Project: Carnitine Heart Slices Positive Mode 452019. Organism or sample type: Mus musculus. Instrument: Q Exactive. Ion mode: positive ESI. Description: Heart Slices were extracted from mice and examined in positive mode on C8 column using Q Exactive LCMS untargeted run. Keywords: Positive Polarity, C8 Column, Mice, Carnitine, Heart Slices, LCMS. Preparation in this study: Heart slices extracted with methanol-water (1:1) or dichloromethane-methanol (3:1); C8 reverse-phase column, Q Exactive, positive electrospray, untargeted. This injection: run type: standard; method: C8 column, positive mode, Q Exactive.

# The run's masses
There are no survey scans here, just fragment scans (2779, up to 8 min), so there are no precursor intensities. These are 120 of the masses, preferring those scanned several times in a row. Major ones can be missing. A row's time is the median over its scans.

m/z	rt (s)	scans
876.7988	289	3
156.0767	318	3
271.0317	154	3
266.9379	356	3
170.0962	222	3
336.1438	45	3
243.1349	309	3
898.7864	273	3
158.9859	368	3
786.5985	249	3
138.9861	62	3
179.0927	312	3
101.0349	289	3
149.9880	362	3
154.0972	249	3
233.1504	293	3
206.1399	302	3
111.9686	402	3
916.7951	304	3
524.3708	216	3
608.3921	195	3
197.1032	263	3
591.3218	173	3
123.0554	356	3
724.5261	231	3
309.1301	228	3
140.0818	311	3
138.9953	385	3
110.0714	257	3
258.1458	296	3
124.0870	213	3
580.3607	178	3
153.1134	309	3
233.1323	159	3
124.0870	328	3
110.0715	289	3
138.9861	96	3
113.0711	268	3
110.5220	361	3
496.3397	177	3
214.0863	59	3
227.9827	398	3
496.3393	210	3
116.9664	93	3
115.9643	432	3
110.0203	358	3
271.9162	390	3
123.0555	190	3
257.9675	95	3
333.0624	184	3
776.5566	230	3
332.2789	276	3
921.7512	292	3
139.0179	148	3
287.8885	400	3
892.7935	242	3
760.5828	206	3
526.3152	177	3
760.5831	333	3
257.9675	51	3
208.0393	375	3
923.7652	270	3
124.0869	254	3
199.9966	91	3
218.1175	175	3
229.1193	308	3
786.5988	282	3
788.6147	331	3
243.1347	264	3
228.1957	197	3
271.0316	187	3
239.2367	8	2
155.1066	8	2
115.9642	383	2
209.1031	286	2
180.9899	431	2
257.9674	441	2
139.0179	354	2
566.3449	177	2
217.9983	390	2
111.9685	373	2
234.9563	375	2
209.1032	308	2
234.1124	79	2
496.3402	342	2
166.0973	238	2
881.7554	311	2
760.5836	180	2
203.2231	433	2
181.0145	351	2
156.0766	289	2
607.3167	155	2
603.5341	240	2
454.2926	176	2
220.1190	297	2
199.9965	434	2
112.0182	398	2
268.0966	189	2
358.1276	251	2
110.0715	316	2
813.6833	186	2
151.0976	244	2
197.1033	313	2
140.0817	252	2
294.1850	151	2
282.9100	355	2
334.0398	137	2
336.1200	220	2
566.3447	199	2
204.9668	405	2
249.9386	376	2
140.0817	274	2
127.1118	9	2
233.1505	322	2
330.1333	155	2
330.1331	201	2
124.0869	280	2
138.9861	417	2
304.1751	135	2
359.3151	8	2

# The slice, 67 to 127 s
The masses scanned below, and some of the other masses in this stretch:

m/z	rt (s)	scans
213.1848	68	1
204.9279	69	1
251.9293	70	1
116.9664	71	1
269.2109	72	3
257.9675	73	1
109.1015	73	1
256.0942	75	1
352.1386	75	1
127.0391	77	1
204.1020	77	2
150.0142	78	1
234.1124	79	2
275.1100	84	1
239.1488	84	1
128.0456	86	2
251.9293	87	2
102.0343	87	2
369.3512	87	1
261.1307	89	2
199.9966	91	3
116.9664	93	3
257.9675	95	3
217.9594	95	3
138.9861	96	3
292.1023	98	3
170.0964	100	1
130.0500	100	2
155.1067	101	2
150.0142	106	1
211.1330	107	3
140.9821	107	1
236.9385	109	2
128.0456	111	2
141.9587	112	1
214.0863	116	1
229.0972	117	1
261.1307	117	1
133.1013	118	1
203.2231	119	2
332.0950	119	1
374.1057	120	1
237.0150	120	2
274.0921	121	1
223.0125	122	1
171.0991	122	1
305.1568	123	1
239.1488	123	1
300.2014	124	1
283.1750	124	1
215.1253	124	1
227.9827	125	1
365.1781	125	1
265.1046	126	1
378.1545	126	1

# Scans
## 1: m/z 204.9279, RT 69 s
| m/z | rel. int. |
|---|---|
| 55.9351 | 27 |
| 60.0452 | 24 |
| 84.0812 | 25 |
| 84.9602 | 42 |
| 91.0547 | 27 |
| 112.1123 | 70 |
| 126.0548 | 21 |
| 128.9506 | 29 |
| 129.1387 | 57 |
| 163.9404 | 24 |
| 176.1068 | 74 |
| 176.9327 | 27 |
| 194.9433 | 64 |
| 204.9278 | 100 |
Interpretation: Neutral losses: CO to 176.9327. No formula scored well. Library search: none.

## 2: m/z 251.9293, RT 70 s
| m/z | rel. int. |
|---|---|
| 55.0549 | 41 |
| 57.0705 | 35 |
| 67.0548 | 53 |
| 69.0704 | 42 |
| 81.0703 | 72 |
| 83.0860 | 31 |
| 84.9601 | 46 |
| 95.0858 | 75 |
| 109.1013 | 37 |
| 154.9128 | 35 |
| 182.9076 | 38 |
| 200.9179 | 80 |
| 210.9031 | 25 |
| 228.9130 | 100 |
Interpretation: No formula scored well. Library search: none.

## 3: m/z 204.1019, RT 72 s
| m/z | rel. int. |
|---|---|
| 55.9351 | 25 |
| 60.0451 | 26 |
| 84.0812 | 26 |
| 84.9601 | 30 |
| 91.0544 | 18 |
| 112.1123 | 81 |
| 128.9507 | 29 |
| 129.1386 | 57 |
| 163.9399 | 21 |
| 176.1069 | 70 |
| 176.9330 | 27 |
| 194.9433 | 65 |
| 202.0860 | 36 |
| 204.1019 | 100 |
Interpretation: Ion formula probably C12H14NO2+. This scan alone may not settle the call.

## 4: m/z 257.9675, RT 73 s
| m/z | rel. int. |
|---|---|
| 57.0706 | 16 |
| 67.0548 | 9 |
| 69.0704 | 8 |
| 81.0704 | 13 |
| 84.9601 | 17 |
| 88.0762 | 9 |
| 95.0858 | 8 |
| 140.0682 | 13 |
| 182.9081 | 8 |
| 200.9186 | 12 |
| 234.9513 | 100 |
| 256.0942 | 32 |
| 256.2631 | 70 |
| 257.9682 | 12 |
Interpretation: Fragments with one fitting formula: 57.0706 C4H9+. No formula scored well. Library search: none.

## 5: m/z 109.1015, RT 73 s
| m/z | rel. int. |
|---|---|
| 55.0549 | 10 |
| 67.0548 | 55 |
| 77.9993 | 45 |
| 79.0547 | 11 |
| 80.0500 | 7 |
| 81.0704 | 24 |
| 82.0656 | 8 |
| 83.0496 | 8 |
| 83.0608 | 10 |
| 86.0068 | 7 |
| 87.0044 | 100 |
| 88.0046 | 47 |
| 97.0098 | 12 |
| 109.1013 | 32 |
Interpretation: Ion formula probably C8H13+. This scan alone may not settle the call. Some main peaks are unassigned, so the spectrum may be mixed.

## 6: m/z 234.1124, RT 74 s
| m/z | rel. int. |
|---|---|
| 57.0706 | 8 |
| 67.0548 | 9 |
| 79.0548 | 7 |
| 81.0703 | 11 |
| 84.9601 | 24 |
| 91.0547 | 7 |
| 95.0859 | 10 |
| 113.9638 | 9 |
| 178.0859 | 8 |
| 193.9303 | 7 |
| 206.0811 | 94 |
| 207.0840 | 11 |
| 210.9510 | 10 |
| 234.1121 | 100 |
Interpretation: Neutral losses: C2H4 to 206.0811. Candidate ion formulas, none certain: C13H16NO3+, score 0.89. The first would be C13H15NO3 as [M+H]+. Under C13H16NO3+: fragments: 206.0811 C11H12NO3+, 178.0859 C10H12NO2+, 95.0859 C7H11+, 91.0547 C7H7+, 81.0703 C6H9+, 79.0548 C6H7+, 67.0548 C5H7+, 57.0706 C4H9+. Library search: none.

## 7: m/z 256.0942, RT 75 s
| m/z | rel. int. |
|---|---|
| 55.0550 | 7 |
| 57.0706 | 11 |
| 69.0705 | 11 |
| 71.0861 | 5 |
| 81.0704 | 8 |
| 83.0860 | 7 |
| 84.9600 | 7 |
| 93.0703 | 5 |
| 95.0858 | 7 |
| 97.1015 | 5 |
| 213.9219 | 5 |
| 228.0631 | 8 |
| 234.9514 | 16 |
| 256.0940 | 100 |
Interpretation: Neutral losses: C2H4 to 228.0631. Fragments with one fitting formula: 97.1015 C7H13+, 95.0858 C7H11+, 93.0703 C7H9+, 83.0860 C6H11+, 81.0704 C6H9+, 71.0861 C5H11+, 69.0705 C5H9+, 57.0706 C4H9+, 55.0550 C4H7+. No formula scored well. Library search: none.

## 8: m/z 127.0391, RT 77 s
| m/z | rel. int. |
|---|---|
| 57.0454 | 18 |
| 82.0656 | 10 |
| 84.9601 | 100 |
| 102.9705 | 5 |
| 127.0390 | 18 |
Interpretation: Ion formula probably C6H7O3+. This spectrum alone may not be enough to confirm it. Some main peaks are unassigned, so the spectrum may be mixed.

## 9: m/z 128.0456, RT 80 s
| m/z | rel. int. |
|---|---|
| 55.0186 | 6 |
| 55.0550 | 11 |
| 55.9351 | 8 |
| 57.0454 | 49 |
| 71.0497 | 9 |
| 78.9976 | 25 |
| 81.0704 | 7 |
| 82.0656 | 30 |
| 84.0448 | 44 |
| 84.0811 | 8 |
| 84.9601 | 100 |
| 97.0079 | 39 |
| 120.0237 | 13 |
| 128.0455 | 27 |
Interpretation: Ion formula probably C4H6N3O2+. This spectrum alone may not be enough to confirm it. Some main peaks are unassigned, so the spectrum may be mixed.

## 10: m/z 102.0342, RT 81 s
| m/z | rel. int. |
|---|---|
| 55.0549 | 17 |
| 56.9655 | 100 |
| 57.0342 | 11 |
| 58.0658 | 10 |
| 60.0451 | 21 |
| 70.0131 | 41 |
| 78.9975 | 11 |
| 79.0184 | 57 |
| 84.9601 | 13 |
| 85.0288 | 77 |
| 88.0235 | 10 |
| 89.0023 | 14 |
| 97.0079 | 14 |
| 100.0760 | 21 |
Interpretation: No formula scored well. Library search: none.

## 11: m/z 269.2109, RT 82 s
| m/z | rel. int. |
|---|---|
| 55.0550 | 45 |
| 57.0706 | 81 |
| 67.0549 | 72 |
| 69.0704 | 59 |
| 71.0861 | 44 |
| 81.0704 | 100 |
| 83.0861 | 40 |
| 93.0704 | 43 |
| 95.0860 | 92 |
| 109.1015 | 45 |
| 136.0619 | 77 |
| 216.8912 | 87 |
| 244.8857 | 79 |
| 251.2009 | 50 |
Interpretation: Composition C16H29O3+; not identified further.
Peak formulas, by exact mass:
m/z 55.0550 C4H7+
m/z 57.0706 C4H9+
m/z 67.0549 C5H7+
m/z 69.0704 C5H9+
m/z 71.0861 C5H11+ loss of C11H18O3
m/z 81.0704 C6H9+ loss of C10H20O3
m/z 83.0861 C6H11+ loss of C10H18O3
m/z 93.0704 C7H9+ loss of C9H20O3
m/z 95.0860 C7H11+ loss of C9H18O3
m/z 109.1015 C8H13+ loss of C8H16O3
m/z 251.2009 C16H27O2+ loss of H2O

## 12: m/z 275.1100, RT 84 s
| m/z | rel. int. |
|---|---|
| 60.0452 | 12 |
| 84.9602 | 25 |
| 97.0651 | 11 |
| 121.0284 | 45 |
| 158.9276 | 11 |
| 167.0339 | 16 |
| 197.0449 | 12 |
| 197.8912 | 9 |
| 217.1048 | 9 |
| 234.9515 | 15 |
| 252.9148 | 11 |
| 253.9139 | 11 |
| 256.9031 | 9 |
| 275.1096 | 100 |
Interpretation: Fragments with one fitting formula: 97.0651 C6H9O+, 60.0452 C2H6NO+. No formula scored well. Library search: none.

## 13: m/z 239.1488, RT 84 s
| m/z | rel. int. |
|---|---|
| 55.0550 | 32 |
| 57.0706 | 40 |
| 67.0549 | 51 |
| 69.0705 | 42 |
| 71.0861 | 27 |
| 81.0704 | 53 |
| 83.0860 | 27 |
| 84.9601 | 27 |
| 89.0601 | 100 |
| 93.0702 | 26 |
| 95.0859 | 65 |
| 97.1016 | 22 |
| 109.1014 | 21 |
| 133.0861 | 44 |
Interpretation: Ion formula probably C10H23O6+.
Peak formulas, by exact mass:
m/z 55.0550 C4H7+
m/z 57.0706 C4H9+ loss of C6H14O6
m/z 67.0549 C5H7+
m/z 69.0705 C5H9+
m/z 71.0861 C5H11+ loss of C5H12O6
m/z 81.0704 C6H9+
m/z 83.0860 C6H11+
m/z 89.0601 C4H9O2+ loss of C6H14O4
m/z 93.0702 C7H9+
m/z 95.0859 C7H11+
m/z 97.1016 C7H13+
m/z 109.1014 C8H13+
m/z 133.0861 C6H13O3+ loss of C4H10O3
Structure candidates for C10H22O6 [M+H]+, most likely first:
pentaethylene glycol, OCCOCCOCCOCCOCCO (0.13)
something else (0.87)

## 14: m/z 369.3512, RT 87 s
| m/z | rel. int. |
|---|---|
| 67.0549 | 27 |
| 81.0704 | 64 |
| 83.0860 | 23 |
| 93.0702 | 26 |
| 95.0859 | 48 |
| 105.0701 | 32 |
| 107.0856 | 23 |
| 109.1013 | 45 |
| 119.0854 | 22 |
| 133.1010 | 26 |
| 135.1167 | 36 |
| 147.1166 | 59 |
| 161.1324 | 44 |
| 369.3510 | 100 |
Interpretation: Composition C27H45+; not identified further. Class: Steroids and steroid derivatives.
Peak formulas, by exact mass:
m/z 67.0549 C5H7+
m/z 81.0704 C6H9+
m/z 83.0860 C6H11+
m/z 93.0702 C7H9+
m/z 95.0859 C7H11+
m/z 105.0701 C8H9+
m/z 107.0856 C8H11+
m/z 109.1013 C8H13+
m/z 119.0854 C9H11+
m/z 133.1010 C10H13+
m/z 135.1167 C10H15+
m/z 147.1166 C11H15+
m/z 161.1324 C12H17+
m/z 369.3510 C27H45+ precursor

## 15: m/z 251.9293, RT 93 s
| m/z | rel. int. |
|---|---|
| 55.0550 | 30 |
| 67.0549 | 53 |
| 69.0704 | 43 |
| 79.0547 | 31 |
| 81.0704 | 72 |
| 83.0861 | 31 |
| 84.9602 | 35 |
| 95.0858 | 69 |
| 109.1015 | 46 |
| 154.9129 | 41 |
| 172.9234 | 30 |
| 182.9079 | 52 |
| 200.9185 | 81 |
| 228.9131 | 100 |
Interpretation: No formula scored well. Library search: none.

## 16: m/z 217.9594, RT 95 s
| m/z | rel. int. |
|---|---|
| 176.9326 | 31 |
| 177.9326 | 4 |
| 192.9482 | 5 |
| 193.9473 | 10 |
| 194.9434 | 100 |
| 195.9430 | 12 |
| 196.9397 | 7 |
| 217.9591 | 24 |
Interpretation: Likely inorganic or metal-containing ion.

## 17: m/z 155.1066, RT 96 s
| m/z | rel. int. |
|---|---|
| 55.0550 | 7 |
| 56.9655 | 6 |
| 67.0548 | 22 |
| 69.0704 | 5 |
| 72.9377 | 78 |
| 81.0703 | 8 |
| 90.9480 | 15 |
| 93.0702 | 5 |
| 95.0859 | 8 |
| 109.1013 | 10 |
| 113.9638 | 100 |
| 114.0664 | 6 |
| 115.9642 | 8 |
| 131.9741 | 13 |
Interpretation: C9H15O2+; most likely C9H14O2 as [M+H]+. No structure assigned. Some main peaks are unassigned, so the spectrum may be mixed.

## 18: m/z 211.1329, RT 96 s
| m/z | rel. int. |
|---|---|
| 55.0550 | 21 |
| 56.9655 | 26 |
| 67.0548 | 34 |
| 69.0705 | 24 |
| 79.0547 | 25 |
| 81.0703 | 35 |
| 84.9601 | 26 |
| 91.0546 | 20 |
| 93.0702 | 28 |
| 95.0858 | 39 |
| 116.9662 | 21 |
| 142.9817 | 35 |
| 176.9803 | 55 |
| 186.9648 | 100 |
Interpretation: Ion formula probably C12H19O3+.
Peak formulas, by exact mass:
m/z 55.0550 C4H7+ loss of C8H12O3
m/z 67.0548 C5H7+ loss of C7H12O3
m/z 69.0705 C5H9+ loss of C7H10O3
m/z 79.0547 C6H7+ loss of C6H12O3
m/z 81.0703 C6H9+ loss of C6H10O3
m/z 91.0546 C7H7+ loss of C5H12O3
m/z 93.0702 C7H9+ loss of C5H10O3
m/z 95.0858 C7H11+ loss of C5H8O3

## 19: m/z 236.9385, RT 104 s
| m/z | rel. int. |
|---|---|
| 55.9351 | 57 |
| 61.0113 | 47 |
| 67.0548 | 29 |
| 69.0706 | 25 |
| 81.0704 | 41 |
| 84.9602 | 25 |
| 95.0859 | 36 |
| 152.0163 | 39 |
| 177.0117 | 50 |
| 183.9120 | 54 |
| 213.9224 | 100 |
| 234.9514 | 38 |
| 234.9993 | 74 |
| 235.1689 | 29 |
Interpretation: Likely inorganic or metal-containing ion. This scan alone may not settle the call.

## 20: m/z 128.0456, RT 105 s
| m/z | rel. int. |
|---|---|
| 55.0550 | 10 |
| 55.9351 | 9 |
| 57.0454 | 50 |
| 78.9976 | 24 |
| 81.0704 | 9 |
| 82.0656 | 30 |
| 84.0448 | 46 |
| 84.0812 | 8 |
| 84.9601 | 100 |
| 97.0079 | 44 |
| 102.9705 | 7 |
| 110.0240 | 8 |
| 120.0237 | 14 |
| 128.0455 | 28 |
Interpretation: Ion formula probably C4H6N3O2+. This spectrum alone may not be enough to confirm it.

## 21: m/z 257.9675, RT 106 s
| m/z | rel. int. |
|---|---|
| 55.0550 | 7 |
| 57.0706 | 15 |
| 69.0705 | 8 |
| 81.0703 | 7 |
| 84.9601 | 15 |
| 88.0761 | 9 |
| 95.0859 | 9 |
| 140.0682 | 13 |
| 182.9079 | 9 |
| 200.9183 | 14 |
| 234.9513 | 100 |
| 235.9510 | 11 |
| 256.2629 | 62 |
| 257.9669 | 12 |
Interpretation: Fragments with one fitting formula: 57.0706 C4H9+, 55.0550 C4H7+. No formula scored well. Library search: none.

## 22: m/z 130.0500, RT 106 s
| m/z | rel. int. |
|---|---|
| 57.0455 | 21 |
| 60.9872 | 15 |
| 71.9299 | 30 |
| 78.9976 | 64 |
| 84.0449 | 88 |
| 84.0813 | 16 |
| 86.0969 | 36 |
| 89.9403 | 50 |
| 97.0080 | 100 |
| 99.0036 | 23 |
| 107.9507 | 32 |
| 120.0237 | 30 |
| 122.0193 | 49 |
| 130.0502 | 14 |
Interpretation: Composition C5H8NO3+; not identified further. This scan alone may not settle the call. Some main peaks are unassigned, so the spectrum may be mixed.

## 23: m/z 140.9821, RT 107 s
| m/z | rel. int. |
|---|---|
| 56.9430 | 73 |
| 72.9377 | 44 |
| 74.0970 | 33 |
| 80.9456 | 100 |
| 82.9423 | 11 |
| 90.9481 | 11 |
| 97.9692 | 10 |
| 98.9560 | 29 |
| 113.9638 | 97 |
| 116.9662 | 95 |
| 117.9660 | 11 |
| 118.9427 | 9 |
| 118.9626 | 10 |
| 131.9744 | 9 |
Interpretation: Likely inorganic or metal-containing ion.

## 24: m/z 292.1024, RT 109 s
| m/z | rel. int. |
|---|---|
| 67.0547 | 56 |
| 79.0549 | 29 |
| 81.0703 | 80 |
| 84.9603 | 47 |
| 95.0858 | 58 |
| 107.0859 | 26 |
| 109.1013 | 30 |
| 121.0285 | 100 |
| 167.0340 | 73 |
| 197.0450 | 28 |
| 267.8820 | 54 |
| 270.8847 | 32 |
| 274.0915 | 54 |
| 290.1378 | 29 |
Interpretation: Composition C11H18NO8+; not identified further.
Peak formulas, by exact mass:
m/z 67.0547 C5H7+
m/z 79.0549 C6H7+
m/z 81.0703 C6H9+
m/z 95.0858 C7H11+ loss of C4H7NO8
m/z 107.0859 C8H11+ loss of C3H7NO8
m/z 109.1013 C8H13+ loss of C3H5NO8
m/z 121.0285 C7H5O2+
m/z 167.0340 C8H7O4+
m/z 197.0450 C9H9O5+

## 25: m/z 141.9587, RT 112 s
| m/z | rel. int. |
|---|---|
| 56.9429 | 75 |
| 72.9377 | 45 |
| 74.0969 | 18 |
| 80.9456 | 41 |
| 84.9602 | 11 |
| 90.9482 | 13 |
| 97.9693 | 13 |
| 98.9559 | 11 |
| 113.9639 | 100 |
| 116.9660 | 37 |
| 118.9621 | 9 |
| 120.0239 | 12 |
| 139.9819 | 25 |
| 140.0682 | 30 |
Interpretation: Reads as iron adduct ion (FeC3H4NO2+).

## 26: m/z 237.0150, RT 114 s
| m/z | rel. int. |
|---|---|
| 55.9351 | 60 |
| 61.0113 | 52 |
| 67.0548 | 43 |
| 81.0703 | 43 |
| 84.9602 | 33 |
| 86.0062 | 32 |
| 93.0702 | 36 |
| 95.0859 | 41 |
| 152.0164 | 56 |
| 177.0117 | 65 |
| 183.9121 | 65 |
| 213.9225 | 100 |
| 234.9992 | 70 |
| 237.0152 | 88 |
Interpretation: C10H9N2OS2+; most likely C10H8N2OS2 as [M+H]+. No structure assigned.

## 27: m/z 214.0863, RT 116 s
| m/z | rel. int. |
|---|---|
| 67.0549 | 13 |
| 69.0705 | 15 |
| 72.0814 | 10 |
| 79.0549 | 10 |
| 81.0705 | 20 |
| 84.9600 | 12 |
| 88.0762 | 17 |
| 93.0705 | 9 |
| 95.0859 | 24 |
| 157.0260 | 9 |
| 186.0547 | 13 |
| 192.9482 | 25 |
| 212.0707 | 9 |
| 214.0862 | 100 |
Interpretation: Neutral losses: C2H4 to 186.0547. Fragments with one fitting formula: 93.0705 C7H9+, 88.0762 C4H10NO+, 81.0705 C6H9+, 79.0549 C6H7+, 72.0814 C4H10N+, 69.0705 C5H9+, 67.0549 C5H7+. No formula scored well. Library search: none.

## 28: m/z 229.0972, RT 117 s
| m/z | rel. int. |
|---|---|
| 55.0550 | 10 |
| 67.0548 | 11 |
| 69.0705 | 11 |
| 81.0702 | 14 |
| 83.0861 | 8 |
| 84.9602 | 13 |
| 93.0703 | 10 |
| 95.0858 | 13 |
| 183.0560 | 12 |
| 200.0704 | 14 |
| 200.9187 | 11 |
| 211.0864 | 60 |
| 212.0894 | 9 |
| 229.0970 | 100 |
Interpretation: Ion formula probably C13H13N2O2+.
Peak formulas, by exact mass:
m/z 55.0550 C4H7+ loss of C9H6N2O2
m/z 67.0548 C5H7+ loss of C8H6N2O2
m/z 69.0705 C5H9+ loss of C8H4N2O2
m/z 81.0702 C6H9+ loss of C7H4N2O2
m/z 93.0703 C7H9+ loss of C6H4N2O2
m/z 183.0560 C11H7N2O+ loss of C2H6O
m/z 200.0704 C12H10NO2+ loss of CH3N
m/z 211.0864 C13H11N2O+ loss of H2O
m/z 229.0970 C13H13N2O2+ precursor

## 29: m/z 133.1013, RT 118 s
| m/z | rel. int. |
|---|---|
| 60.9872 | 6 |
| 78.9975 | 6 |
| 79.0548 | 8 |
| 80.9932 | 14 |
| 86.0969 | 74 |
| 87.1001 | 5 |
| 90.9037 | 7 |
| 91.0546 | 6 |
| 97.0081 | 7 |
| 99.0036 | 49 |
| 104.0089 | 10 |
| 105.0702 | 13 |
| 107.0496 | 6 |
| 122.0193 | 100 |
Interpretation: Neutral losses: C2H4 to 105.0702. Fragments with one fitting formula: 105.0702 C8H9+, 91.0546 C7H7+, 79.0548 C6H7+. No formula scored well. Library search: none.

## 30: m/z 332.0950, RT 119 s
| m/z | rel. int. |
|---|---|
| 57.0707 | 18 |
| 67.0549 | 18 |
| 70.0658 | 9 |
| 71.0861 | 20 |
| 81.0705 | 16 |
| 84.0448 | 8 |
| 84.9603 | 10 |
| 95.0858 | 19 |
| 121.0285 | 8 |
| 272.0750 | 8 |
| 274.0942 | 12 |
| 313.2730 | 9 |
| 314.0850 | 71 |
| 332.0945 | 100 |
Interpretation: Ion formula probably C11H19NNaO9+.
Peak formulas, by exact mass:
m/z 57.0707 C4H9+
m/z 67.0549 C5H7+
m/z 70.0658 C4H8N+
m/z 71.0861 C5H11+
m/z 81.0705 C6H9+
m/z 84.0448 C4H6NO+
m/z 95.0858 C7H11+
m/z 121.0285 C7H5O2+
m/z 272.0750 C9H15NNaO7+ loss of C2H4O2
m/z 314.0850 C11H17NNaO8+ loss of H2O
m/z 332.0945 C11H19NNaO9+ precursor

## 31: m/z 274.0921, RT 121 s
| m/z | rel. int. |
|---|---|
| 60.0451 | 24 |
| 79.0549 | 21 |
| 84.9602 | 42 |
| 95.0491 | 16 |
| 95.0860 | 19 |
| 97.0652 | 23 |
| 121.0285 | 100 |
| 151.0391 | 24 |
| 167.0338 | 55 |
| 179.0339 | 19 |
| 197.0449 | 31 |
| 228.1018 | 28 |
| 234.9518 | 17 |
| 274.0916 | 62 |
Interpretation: Composition C11H16NO7+; not identified further. May be an in-source fragment.
Peak formulas, by exact mass:
m/z 60.0451 C2H6NO+
m/z 79.0549 C6H7+ loss of C5H9NO7
m/z 95.0491 C6H7O+ loss of C5H9NO6
m/z 95.0860 C7H11+ loss of C4H5NO7
m/z 97.0652 C6H9O+ loss of C5H7NO6
m/z 121.0285 C7H5O2+ loss of C4H11NO5
m/z 151.0391 C8H7O3+ loss of C3H9NO4
m/z 167.0338 C8H7O4+ loss of C3H9NO3
m/z 179.0339 C9H7O4+
m/z 197.0449 C9H9O5+ loss of C2H7NO2
m/z 274.0916 C11H16NO7+ precursor

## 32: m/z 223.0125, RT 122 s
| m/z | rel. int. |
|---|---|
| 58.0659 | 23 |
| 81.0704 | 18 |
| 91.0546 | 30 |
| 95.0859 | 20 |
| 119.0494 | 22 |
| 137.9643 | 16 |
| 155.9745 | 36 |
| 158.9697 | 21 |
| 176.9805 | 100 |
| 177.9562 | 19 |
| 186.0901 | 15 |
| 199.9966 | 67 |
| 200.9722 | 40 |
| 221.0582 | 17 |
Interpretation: Neutral losses: C2H7N to 177.9562. Fragments with one fitting formula: 58.0659 C3H8N+. No formula scored well. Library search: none.

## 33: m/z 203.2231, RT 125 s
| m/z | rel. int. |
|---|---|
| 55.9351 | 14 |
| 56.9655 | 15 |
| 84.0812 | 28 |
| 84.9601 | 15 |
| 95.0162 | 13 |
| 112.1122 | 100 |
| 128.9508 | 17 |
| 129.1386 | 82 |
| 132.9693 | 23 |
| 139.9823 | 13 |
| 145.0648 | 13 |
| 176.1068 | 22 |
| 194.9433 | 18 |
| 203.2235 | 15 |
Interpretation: Composition C10H27N4+; not identified further. Some main peaks are unassigned, so the spectrum may be mixed.

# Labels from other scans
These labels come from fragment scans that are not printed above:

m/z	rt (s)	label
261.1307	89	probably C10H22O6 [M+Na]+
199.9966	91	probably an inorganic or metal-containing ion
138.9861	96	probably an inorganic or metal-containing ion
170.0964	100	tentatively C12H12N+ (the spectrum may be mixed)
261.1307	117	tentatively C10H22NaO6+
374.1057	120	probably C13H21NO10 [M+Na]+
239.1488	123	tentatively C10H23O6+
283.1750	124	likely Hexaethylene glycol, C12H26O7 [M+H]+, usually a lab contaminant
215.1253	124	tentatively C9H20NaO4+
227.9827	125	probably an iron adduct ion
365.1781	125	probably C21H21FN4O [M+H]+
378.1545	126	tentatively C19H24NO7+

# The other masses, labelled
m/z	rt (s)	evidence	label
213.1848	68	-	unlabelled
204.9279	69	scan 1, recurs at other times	unlabelled (perhaps background, or a peak's tail)
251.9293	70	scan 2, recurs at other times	unlabelled (perhaps background, or a peak's tail)
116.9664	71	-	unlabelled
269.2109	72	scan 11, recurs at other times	C16H29O3+ (perhaps background, or a peak's tail)
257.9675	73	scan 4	unlabelled
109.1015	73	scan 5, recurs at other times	tentatively C8H13+ (the spectrum may be mixed) (perhaps background, or a peak's tail)
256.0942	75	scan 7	unlabelled
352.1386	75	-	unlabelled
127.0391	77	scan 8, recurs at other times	tentatively C6H7O3+ (the spectrum may be mixed) (perhaps background, or a peak's tail)
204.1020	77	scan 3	tentatively C12H14NO2+
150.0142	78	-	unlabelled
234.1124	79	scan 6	unlabelled
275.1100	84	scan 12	unlabelled
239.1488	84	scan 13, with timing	probably [M+H]+ of the molecule that gives 261.1307 (C10H22O6)
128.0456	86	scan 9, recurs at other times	tentatively C4H6N3O2+ (the spectrum may be mixed) (perhaps background, or a peak's tail)
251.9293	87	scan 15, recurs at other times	unlabelled (perhaps background, or a peak's tail)
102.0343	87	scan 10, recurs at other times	unlabelled (perhaps background, or a peak's tail)
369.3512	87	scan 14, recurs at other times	C27H45+ (perhaps background, or a peak's tail)
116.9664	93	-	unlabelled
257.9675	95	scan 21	unlabelled
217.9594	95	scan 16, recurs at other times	probably an inorganic or metal-containing ion (perhaps background, or a peak's tail)
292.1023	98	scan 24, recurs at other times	C11H18NO8+ (perhaps background, or a peak's tail)
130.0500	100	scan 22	probably C5H8NO3+ (the spectrum may be mixed)
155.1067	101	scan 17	probably C9H14O2 [M+H]+ (the spectrum may be mixed)
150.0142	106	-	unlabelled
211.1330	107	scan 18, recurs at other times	tentatively C12H19O3+ (perhaps background, or a peak's tail)
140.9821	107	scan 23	probably an inorganic or metal-containing ion
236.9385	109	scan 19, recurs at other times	probably an inorganic or metal-containing ion (perhaps background, or a peak's tail)
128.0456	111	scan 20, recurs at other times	tentatively C4H6N3O2+ (perhaps background, or a peak's tail)
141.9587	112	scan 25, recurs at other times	probably an iron adduct ion (perhaps background, or a peak's tail)
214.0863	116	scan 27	unlabelled
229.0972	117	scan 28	tentatively C13H13N2O2+
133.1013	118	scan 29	unlabelled
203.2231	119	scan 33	probably C10H27N4+ (the spectrum may be mixed)
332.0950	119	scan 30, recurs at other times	tentatively C11H19NNaO9+ (perhaps background, or a peak's tail)
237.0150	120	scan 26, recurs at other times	probably C10H8N2OS2 [M+H]+ (perhaps background, or a peak's tail)
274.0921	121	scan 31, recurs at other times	C11H16NO7+ (perhaps background, or a peak's tail)
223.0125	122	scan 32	unlabelled
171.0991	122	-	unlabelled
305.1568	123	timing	probably [M+Na]+ of the molecule that gives 283.1750 (likely Hexaethylene glycol), usually a lab contaminant
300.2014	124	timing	probably [M+NH4]+ of the molecule that gives 283.1750 (likely Hexaethylene glycol), usually a lab contaminant
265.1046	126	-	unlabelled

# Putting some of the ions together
- At 89 s, 2 masses probably come from one molecule, C10H22O6: 261.1307 [M+Na]+ and 239.1488 [M+H]+.
- At 124 s, 3 masses probably come from one molecule, likely Hexaethylene glycol (C12H26O7), usually a lab contaminant: 283.1750 [M+H]+, 305.1568 [M+Na]+ and 300.2014 [M+NH4]+.